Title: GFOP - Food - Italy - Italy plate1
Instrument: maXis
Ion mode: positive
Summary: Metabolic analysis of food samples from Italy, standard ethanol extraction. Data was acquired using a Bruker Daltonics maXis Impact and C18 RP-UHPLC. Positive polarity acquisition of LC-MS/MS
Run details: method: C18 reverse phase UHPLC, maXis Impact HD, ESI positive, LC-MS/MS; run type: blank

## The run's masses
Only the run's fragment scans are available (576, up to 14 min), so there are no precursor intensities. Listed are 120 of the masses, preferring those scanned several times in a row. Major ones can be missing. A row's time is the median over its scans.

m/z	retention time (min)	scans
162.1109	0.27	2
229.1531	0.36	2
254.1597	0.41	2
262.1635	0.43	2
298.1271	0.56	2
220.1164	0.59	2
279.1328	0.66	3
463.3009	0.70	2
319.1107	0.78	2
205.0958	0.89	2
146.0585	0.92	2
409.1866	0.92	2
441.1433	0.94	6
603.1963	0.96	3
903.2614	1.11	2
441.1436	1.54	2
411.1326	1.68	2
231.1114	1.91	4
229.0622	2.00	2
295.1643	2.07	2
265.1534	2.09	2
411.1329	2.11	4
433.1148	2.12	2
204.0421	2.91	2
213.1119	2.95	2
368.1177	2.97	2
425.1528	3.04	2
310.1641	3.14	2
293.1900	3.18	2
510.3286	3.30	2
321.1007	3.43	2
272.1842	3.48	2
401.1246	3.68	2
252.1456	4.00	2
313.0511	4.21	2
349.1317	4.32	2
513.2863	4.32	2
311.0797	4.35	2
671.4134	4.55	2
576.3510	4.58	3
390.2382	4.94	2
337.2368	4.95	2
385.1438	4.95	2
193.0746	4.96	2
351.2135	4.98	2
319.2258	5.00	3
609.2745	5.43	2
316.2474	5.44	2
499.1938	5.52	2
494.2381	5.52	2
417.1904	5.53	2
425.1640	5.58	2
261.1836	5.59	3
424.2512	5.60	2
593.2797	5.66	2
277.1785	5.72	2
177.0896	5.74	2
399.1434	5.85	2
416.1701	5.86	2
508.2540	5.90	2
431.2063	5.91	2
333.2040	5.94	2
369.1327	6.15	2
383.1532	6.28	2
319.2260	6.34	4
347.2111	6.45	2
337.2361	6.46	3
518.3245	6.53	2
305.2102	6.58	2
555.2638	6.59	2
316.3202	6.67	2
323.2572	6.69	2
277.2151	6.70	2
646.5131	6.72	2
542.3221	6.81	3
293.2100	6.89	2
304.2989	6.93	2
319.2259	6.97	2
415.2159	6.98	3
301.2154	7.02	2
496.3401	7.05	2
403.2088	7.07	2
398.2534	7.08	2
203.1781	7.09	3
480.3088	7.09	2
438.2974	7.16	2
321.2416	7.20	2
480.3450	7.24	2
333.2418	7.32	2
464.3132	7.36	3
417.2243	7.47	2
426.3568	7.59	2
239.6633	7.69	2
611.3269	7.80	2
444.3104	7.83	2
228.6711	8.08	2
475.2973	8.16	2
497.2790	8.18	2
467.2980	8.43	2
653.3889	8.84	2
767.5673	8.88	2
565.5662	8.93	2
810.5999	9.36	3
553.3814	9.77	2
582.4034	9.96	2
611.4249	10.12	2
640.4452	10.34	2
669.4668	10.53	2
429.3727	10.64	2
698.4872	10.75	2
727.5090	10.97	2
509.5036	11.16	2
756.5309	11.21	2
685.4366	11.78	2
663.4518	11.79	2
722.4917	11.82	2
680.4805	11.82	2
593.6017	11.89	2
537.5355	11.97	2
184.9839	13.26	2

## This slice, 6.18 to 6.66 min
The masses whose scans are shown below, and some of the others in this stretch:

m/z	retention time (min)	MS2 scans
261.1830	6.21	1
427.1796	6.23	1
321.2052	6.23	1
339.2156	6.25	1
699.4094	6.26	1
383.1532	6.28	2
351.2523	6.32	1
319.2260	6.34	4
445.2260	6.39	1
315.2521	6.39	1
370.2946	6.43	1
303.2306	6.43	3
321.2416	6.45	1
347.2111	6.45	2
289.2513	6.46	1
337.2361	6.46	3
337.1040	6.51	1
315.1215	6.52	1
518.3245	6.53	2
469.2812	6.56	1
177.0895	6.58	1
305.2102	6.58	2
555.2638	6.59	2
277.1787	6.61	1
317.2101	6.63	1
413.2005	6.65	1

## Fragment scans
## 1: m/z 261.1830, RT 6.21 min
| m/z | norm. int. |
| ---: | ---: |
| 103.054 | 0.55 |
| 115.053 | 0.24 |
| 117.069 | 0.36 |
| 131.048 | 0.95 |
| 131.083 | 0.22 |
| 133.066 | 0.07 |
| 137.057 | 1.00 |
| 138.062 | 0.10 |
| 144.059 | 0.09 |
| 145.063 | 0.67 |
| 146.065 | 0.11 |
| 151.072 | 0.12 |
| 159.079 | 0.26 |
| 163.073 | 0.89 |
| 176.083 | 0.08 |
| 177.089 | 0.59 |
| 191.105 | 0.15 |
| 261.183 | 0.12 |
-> Assigned product ions: 163.073 C10H11O2+, 145.063 C10H9O+, 137.057 C8H9O2+, 131.048 C9H7O+. Tentatively Paradol, CCCCCCCC(=O)CCc1ccc(O)c(OC)c1 or a related isomer (C17H26O3, [M+H-H2O]+). Class: Phenols.
Candidates for C17H26O3 [M+H-H2O]+, with the chance of each: Paradol, CCCCCCCC(=O)CCc1ccc(O)c(OC)c1 (0.39); not listed (0.61)

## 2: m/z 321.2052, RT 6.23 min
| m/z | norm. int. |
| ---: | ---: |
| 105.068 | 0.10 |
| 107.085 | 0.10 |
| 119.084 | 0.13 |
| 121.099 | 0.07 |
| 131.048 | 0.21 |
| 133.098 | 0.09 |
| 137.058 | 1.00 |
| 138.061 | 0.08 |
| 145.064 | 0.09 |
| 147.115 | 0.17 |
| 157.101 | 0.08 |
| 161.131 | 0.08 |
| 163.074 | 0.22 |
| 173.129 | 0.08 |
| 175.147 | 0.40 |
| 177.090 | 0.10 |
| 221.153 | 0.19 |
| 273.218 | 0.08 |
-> Precursor loses C6H10O4 to 175.147. Ion formula probably C19H29O4+. A better scan would help confirm this.

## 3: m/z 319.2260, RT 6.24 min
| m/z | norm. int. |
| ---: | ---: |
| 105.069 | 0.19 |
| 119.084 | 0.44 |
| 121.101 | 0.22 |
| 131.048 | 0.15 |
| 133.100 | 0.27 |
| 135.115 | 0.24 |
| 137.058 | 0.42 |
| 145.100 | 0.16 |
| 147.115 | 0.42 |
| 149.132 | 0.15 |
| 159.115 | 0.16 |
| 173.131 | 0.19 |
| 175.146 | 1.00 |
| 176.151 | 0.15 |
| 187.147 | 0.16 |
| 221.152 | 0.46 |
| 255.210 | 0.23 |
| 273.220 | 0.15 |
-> Assigned ions: 221.152 C14H21O2+, 175.146 C13H19+, 147.115 C11H15+, 137.058 C8H9O2+, 133.100 C10H13+, 119.084 C9H11+. The ion is C20H31O3+.

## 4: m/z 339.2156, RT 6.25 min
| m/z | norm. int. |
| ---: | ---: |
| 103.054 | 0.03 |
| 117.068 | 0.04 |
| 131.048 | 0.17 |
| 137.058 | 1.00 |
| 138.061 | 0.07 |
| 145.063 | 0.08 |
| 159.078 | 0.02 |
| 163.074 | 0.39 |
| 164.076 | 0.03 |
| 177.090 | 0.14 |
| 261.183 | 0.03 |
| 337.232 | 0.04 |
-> Fragment formulas: 177.090 C11H13O2+, 163.074 C10H11O2+, 145.063 C10H9O+, 137.058 C8H9O2+, 131.048 C9H7O+. C19H31O5+; most likely C19H30O5 as [M+H]+. No structure assigned.
Candidates for C19H30O5 [M+H]+, with the chance of each: [6]-Gingerdiol 3-monoacetate, CCCCCC(O)CC(CCc1ccc(O)c(OC)c1)OC(C)=O (0.08); CCCCCC(CC(O)CCc1ccc(O)c(OC)c1)OC(C)=O (0.06); not listed (0.86)

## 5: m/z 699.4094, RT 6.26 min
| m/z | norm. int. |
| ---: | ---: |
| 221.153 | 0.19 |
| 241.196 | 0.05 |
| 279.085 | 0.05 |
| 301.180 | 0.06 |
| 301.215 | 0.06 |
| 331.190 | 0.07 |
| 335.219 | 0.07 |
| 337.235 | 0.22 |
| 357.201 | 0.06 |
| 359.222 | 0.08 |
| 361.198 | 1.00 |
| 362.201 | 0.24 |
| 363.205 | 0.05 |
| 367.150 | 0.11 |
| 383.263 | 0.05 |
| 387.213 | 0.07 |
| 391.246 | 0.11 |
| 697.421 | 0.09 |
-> Appears at about the same time as scan 4, and the two masses fit one molecule, C19H30O5, as [M+H]+ there and [2M+Na]+ here. So this ion is probably C38H60NaO10+.

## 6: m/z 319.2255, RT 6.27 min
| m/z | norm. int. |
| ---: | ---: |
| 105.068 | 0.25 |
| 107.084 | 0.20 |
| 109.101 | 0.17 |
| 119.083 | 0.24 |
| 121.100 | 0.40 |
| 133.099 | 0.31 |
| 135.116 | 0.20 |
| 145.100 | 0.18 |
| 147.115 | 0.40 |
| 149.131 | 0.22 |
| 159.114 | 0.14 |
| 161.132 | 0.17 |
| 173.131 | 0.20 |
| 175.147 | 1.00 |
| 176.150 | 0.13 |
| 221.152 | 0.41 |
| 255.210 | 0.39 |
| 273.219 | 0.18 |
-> Assigned ions: 221.152 C14H21O2+, 175.147 C13H19+, 121.100 C9H13+. The ion is C20H31O3+.

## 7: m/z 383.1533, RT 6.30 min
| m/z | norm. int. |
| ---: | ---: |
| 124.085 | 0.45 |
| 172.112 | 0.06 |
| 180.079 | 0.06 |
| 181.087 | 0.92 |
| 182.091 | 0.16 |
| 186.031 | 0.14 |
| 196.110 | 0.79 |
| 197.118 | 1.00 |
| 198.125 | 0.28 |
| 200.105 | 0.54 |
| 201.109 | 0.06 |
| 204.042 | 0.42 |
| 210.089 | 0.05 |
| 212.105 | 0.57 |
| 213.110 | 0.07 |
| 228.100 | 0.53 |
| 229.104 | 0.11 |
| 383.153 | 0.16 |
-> Fragments: 228.100 C14H14NO2+, 212.105 C14H14NO+, 200.105 C13H14NO+, 198.125 C14H16N+, 172.112 C12H14N+, 124.085 C6H10N3+. Ion formula probably C20H23N4O2S+. Class: Benzene and substituted derivatives.

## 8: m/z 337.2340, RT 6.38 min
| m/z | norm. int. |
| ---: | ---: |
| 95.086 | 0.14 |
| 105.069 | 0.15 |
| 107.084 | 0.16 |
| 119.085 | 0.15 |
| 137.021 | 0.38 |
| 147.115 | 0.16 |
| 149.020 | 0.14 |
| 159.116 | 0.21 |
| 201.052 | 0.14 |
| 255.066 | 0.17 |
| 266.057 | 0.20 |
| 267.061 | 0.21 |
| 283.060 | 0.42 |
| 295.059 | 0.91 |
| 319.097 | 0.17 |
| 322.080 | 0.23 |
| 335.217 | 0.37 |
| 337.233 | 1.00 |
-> Ion formula probably C20H33O4+. A better scan would help confirm this.

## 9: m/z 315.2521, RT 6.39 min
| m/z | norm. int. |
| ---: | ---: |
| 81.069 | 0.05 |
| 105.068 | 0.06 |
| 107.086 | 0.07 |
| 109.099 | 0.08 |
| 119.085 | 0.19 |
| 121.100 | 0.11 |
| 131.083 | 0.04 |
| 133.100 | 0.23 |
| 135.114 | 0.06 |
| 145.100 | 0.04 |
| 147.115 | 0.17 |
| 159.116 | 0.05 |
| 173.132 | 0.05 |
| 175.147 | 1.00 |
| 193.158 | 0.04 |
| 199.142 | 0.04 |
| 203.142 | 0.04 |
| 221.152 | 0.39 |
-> Ion formula probably C18H35O4+. This spectrum alone may not be enough to confirm it. Some main peaks are unassigned, so the spectrum may be mixed.

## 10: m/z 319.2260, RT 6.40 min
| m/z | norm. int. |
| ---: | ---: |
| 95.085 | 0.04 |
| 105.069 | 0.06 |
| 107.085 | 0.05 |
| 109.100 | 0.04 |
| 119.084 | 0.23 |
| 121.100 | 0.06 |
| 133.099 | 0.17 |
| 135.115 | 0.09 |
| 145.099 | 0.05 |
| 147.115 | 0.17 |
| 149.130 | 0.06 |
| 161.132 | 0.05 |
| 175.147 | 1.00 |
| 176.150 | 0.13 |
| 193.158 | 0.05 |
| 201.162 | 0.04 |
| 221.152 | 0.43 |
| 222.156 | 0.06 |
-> Fragment formulas: 221.152 C14H21O2+, 175.147 C13H19+, 147.115 C11H15+, 135.115 C10H15+, 133.099 C10H13+, 119.084 C9H11+. The ion is C20H31O3+.

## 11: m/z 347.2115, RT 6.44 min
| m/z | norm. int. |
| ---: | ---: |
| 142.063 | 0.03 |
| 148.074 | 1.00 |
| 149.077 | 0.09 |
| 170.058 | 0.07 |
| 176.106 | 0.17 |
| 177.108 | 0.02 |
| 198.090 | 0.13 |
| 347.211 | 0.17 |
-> Assigned product ions: 198.090 C13H12NO+, 176.106 C11H14NO+, 170.058 C11H8NO+, 148.074 C9H10NO+. C23H27N2O+; most likely C23H26N2O as [M+H]+. No structure assigned. Class: Naphthalenes.

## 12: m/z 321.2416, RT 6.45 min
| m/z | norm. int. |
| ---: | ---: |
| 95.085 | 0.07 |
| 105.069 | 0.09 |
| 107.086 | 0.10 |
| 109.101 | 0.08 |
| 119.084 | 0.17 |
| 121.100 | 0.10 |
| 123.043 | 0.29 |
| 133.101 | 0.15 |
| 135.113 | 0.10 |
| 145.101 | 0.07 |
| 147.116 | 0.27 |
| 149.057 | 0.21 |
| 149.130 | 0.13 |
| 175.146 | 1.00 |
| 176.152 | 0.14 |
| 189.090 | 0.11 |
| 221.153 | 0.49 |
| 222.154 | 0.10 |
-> Fragment formulas: 221.153 C14H21O2+, 175.146 C13H19+, 149.057 C9H9O2+, 147.116 C11H15+, 123.043 C7H7O2+, 119.084 C9H11+. C20H33O3+; most likely C20H32O3 as [M+H]+. No structure assigned.

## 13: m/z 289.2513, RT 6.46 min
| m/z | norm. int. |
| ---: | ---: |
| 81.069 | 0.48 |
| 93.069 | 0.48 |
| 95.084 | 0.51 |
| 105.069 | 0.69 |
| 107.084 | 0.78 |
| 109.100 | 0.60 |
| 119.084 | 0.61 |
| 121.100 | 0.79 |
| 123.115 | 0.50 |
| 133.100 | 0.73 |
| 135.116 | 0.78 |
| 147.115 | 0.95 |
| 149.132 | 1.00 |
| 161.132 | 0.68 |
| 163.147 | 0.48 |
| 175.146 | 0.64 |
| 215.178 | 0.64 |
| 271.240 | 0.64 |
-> Assigned product ions: 149.132 C11H17+, 147.115 C11H15+, 121.100 C9H13+, 107.084 C8H11+. The ion is C20H33O+.

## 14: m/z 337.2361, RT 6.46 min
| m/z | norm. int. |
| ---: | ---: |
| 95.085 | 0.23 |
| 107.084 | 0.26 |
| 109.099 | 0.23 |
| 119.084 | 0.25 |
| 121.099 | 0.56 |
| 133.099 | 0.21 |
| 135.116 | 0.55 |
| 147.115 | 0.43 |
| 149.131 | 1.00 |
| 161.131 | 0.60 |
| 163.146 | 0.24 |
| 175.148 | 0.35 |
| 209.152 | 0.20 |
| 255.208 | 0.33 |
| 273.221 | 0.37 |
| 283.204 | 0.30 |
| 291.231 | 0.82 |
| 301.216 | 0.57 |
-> Peaks explained: 301.216 C20H29O2+, 291.231 C19H31O2+, 161.131 C12H17+, 149.131 C11H17+. C20H33O4+; most likely C20H32O4 as [M+H]+. No structure assigned.
Candidates for C20H32O4 [M+H]+, with the chance of each: Dihydroagathic acid, C=C1CCC2C(C)(C(=O)O)CCCC2(C)C1CCC(C)CC(=O)O (0.23); not listed (0.77)

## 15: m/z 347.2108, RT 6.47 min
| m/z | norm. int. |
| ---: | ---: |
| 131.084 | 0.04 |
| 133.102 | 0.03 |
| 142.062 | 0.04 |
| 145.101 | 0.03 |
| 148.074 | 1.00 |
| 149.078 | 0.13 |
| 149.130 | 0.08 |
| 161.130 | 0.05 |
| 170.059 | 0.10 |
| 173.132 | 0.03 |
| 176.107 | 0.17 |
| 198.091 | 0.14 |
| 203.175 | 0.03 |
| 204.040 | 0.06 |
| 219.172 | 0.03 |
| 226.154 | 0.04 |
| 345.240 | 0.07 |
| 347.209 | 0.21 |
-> Fragments: 198.091 C13H12NO+, 176.107 C11H14NO+, 148.074 C9H10NO+. C23H27N2O+; most likely C23H26N2O as [M+H]+. No structure assigned. Class: Naphthalenes.

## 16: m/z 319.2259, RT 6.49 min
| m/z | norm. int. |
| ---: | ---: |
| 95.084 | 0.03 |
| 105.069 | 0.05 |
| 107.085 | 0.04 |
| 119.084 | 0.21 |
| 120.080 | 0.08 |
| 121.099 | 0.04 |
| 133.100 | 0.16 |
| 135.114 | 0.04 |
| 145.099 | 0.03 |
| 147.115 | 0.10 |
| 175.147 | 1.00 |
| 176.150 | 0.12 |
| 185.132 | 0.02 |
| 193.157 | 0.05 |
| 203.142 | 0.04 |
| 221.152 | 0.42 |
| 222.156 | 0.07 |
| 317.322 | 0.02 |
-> Assigned product ions: 221.152 C14H21O2+, 175.147 C13H19+, 119.084 C9H11+. The ion is C20H31O3+.

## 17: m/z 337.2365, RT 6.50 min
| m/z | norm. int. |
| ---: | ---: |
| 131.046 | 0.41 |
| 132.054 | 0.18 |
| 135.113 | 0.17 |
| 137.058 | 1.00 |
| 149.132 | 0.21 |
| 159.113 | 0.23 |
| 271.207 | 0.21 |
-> Peaks explained: 149.132 C11H17+, 137.058 C8H9O2+. Ion formula probably C20H33O4+.
Candidates for C20H32O4 [M+H]+, with the chance of each: decyl 3-(4-hydroxy-3-methoxyphenyl)propanoate, CCCCCCCCCCOC(=O)CCc1ccc(O)c(OC)c1 (0.16); 4-hydroxy-1-(4-hydroxy-3-methoxyphenyl)tridecan-3-one, CCCCCCCCCC(O)C(=O)CCc1ccc(O)c(OC)c1 (0.04); not listed (0.80)

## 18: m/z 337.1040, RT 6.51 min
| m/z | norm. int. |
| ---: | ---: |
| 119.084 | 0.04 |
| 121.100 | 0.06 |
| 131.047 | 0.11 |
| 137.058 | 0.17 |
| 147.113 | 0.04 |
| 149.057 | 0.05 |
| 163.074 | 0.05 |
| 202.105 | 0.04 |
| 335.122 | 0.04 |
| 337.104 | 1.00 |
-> [M+Na]+ of C18H18O5, probably Diethylene glycol dibenzoate, O=C(OCCOCCOC(=O)c1ccccc1)c1ccccc1. Another ion of the same compound would help confirm this.

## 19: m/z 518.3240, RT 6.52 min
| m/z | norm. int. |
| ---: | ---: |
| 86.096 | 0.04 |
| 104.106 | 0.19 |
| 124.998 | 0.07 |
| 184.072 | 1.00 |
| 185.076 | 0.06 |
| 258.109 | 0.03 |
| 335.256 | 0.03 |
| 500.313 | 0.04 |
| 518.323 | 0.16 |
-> Peaks explained: 124.998 C2H6O4P+, 104.106 C5H14NO+. Lipid: LPC 18:3 (C26H48NO7P, [M+H]+).

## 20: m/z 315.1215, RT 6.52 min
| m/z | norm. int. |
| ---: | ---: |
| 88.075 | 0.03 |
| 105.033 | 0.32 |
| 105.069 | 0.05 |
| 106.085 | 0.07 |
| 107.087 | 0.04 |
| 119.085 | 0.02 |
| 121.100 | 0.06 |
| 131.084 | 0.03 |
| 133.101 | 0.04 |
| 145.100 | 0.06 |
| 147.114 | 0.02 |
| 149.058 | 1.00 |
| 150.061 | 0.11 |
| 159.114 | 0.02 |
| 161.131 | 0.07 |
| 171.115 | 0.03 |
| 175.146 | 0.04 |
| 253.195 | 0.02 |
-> Elutes with scan 18, and together they fit one molecule, C18H18O5, as [M+Na]+ there and [M+H]+ here. [M+H]+ of C18H18O5, probably Diethylene glycol dibenzoate, O=C(OCCOCCOC(=O)c1ccccc1)c1ccccc1.
Candidates for C18H18O5 [M+H]+, with the chance of each: Diethylene glycol dibenzoate, O=C(OCCOCCOC(=O)c1ccccc1)c1ccccc1 (0.80); not listed (0.20)

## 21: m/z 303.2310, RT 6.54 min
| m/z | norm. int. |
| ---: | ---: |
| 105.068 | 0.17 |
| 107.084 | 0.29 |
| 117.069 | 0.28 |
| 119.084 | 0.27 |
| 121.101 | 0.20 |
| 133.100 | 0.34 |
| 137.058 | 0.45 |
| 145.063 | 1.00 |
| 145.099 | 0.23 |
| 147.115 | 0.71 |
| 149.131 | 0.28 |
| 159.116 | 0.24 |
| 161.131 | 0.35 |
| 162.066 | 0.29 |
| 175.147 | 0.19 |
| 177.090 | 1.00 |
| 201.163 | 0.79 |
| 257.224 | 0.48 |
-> Peaks explained: 257.224 C19H29+, 201.163 C15H21+, 177.090 C11H13O2+, 147.115 C11H15+, 145.063 C10H9O+, 137.058 C8H9O2+. The ion is C20H31O2+.
Candidates, with the chance of each: CC1(C(=O)O)CCCC2(C)C3CCC4CC3(CCC12)CC4CO as [M+H-H2O]+ (0.10); C=CC1(C)C=C2CCC3C(C)(C(=O)O)CCCC3(C)C2CC1 as [M+H]+ (0.08); Isocupressic acid, C=C1CCC2C(C)(C(=O)O)CCCC2(C)C1CCC(C)=CCO as [M+H-H2O]+ (0.05); CC1(O)CC23CCC4C(C)(C(=O)O)CCCC4(C)C2CCC1C3 as [M+H-H2O]+ (0.03); not listed (0.74)

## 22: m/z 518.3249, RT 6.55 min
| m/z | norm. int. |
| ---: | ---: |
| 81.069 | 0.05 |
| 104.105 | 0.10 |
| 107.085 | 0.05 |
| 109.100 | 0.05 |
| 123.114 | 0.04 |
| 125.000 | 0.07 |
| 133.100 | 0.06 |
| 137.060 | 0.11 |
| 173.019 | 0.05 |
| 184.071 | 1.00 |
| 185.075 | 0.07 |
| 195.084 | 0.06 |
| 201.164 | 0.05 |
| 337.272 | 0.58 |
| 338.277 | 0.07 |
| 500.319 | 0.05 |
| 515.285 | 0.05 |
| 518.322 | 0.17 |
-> Fragment formulas: 337.272 C21H37O3+, 184.071 C5H15NO4P+, 137.060 C8H9O2+. Fragments are those of a lysophosphatidylcholine. Mass fits LPC 18:3, C26H48NO7P, as [M+H]+.

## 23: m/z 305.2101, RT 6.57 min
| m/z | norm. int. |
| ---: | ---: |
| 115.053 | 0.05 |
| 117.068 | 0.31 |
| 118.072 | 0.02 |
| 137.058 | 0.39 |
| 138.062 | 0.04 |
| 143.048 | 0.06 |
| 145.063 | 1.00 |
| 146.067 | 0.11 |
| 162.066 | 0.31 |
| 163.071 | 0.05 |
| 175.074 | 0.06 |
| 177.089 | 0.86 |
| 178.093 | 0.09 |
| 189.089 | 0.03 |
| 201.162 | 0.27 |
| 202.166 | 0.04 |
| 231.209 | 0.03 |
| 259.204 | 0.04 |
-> Fragments: 177.089 C11H13O2+, 145.063 C10H9O+, 137.058 C8H9O2+, 117.068 C9H9+. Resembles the [M+H-H2O]+ spectrum of 6-Gingerol (CCCCCC(O)CC(=O)CCc1ccc(O)c(OC)c1, m/z 277.1798); the precursor differs by +C2H4. Ion formula C19H29O3+. The formula is firmer than the structure.

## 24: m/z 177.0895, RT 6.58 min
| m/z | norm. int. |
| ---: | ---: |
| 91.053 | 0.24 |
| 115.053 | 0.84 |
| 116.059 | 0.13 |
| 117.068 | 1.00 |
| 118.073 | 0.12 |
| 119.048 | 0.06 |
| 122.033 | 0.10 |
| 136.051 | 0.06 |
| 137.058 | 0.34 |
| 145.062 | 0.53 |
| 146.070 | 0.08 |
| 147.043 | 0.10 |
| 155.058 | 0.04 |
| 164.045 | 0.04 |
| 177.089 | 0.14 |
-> Fragment formulas: 117.068 C9H9+, 115.053 C9H7+. The ion is C11H13O2+.

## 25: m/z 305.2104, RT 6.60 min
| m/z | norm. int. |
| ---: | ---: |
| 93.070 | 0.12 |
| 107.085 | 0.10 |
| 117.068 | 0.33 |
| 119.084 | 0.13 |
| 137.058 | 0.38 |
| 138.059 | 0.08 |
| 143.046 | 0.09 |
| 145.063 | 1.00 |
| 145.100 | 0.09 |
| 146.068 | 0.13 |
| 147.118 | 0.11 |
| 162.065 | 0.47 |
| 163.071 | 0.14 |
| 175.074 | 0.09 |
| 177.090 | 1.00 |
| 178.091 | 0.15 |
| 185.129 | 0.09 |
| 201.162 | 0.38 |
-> Fragment formulas: 177.090 C11H13O2+, 145.063 C10H9O+. [M+H-H2O]+ of C19H30O4, probably 8-Gingerol, CCCCCCCC(O)CC(=O)CCc1ccc(O)c(OC)c1. Class: Phenols.
Candidates for C19H30O4 [M+H-H2O]+, with the chance of each: 8-Gingerol, CCCCCCCC(O)CC(=O)CCc1ccc(O)c(OC)c1 (0.71); not listed (0.29)

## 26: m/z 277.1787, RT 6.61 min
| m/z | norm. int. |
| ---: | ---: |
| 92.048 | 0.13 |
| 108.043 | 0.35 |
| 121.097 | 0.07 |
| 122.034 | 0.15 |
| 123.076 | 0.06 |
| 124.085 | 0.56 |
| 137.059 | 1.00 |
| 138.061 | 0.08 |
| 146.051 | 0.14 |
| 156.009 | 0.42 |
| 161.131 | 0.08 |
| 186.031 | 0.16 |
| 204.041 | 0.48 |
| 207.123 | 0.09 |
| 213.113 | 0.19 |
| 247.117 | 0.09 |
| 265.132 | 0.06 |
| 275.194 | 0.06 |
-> Assigned ions: 161.131 C12H17+, 137.059 C8H9O2+. Ion formula probably C17H25O3+. Some main peaks are unassigned, so the spectrum may be mixed.

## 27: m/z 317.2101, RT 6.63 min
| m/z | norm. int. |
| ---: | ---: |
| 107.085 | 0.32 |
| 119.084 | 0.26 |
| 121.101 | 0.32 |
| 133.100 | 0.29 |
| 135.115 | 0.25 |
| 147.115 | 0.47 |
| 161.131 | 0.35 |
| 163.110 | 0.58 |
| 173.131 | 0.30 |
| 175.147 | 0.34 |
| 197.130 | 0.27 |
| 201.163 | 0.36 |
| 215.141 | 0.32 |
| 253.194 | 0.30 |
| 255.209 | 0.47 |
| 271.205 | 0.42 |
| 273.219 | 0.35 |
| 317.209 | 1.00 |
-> Fragment formulas: 273.219 C19H29O+, 271.205 C19H27O+, 255.209 C19H27+, 201.163 C15H21+, 163.110 C11H15O+, 147.115 C11H15+. The ion is C20H29O3+. Class: Prenol lipids.
Candidates for C20H28O3 [M+H]+, with the chance of each: C=CC1(C)CC2CCC3C(C)(C(=O)O)CCCC3(C)C2=CC1=O (0.07); C=CC1(C)CCC2=C(CCC3C(C)(C(=O)O)CCCC23C)C1=O (0.07); 7-oxo-13-epi-pimara-8,15-dien-18-oic acid, C=CC1(C)CCC2=C(C1)C(=O)CC1C(C)(C(=O)O)CCCC21C (0.04); not listed (0.82)

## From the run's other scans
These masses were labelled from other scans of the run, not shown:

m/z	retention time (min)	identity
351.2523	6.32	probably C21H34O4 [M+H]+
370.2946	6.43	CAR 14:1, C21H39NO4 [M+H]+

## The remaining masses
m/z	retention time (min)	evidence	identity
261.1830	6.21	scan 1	tentatively Paradol or an isomer, C17H26O3 [M+H-H2O]+
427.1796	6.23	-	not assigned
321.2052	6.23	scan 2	tentatively C19H29O4+
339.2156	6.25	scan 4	probably C19H30O5 [M+H]+
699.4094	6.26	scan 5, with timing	probably [2M+Na]+ of the molecule that gives 339.2156 (C19H30O5)
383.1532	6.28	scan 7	tentatively C20H23N4O2S+
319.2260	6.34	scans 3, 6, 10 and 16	C20H31O3+
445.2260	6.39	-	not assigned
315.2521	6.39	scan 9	tentatively C18H35O4+ (the spectrum may be mixed)
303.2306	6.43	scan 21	C20H31O2+
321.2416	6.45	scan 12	probably C20H32O3 [M+H]+
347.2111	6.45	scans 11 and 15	probably C23H26N2O [M+H]+
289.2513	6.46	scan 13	C20H33O+
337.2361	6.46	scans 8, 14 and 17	probably C20H32O4 [M+H]+
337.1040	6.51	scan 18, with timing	probably [M+Na]+ of the molecule that gives 315.1215 (likely Diethylene glycol dibenzoate), usually a lab contaminant
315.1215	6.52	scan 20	likely Diethylene glycol dibenzoate, C18H18O5 [M+H]+, usually a lab contaminant
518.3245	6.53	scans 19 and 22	LPC 18:3, C26H48NO7P [M+H]+
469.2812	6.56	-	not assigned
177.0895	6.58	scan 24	C11H13O2+
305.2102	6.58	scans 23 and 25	likely 8-Gingerol, C19H30O4 [M+H-H2O]+
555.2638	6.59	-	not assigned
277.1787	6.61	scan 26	tentatively C17H25O3+ (the spectrum may be mixed)
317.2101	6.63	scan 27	C20H29O3+
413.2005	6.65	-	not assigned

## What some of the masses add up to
- At 6.25 min, 2 masses probably come from one molecule, C19H30O5: 339.2156 [M+H]+ and 699.4094 [2M+Na]+.
- At 6.52 min, 2 masses probably come from one molecule, likely Diethylene glycol dibenzoate (C18H18O5), usually a lab contaminant: 315.1215 [M+H]+ and 337.1040 [M+Na]+.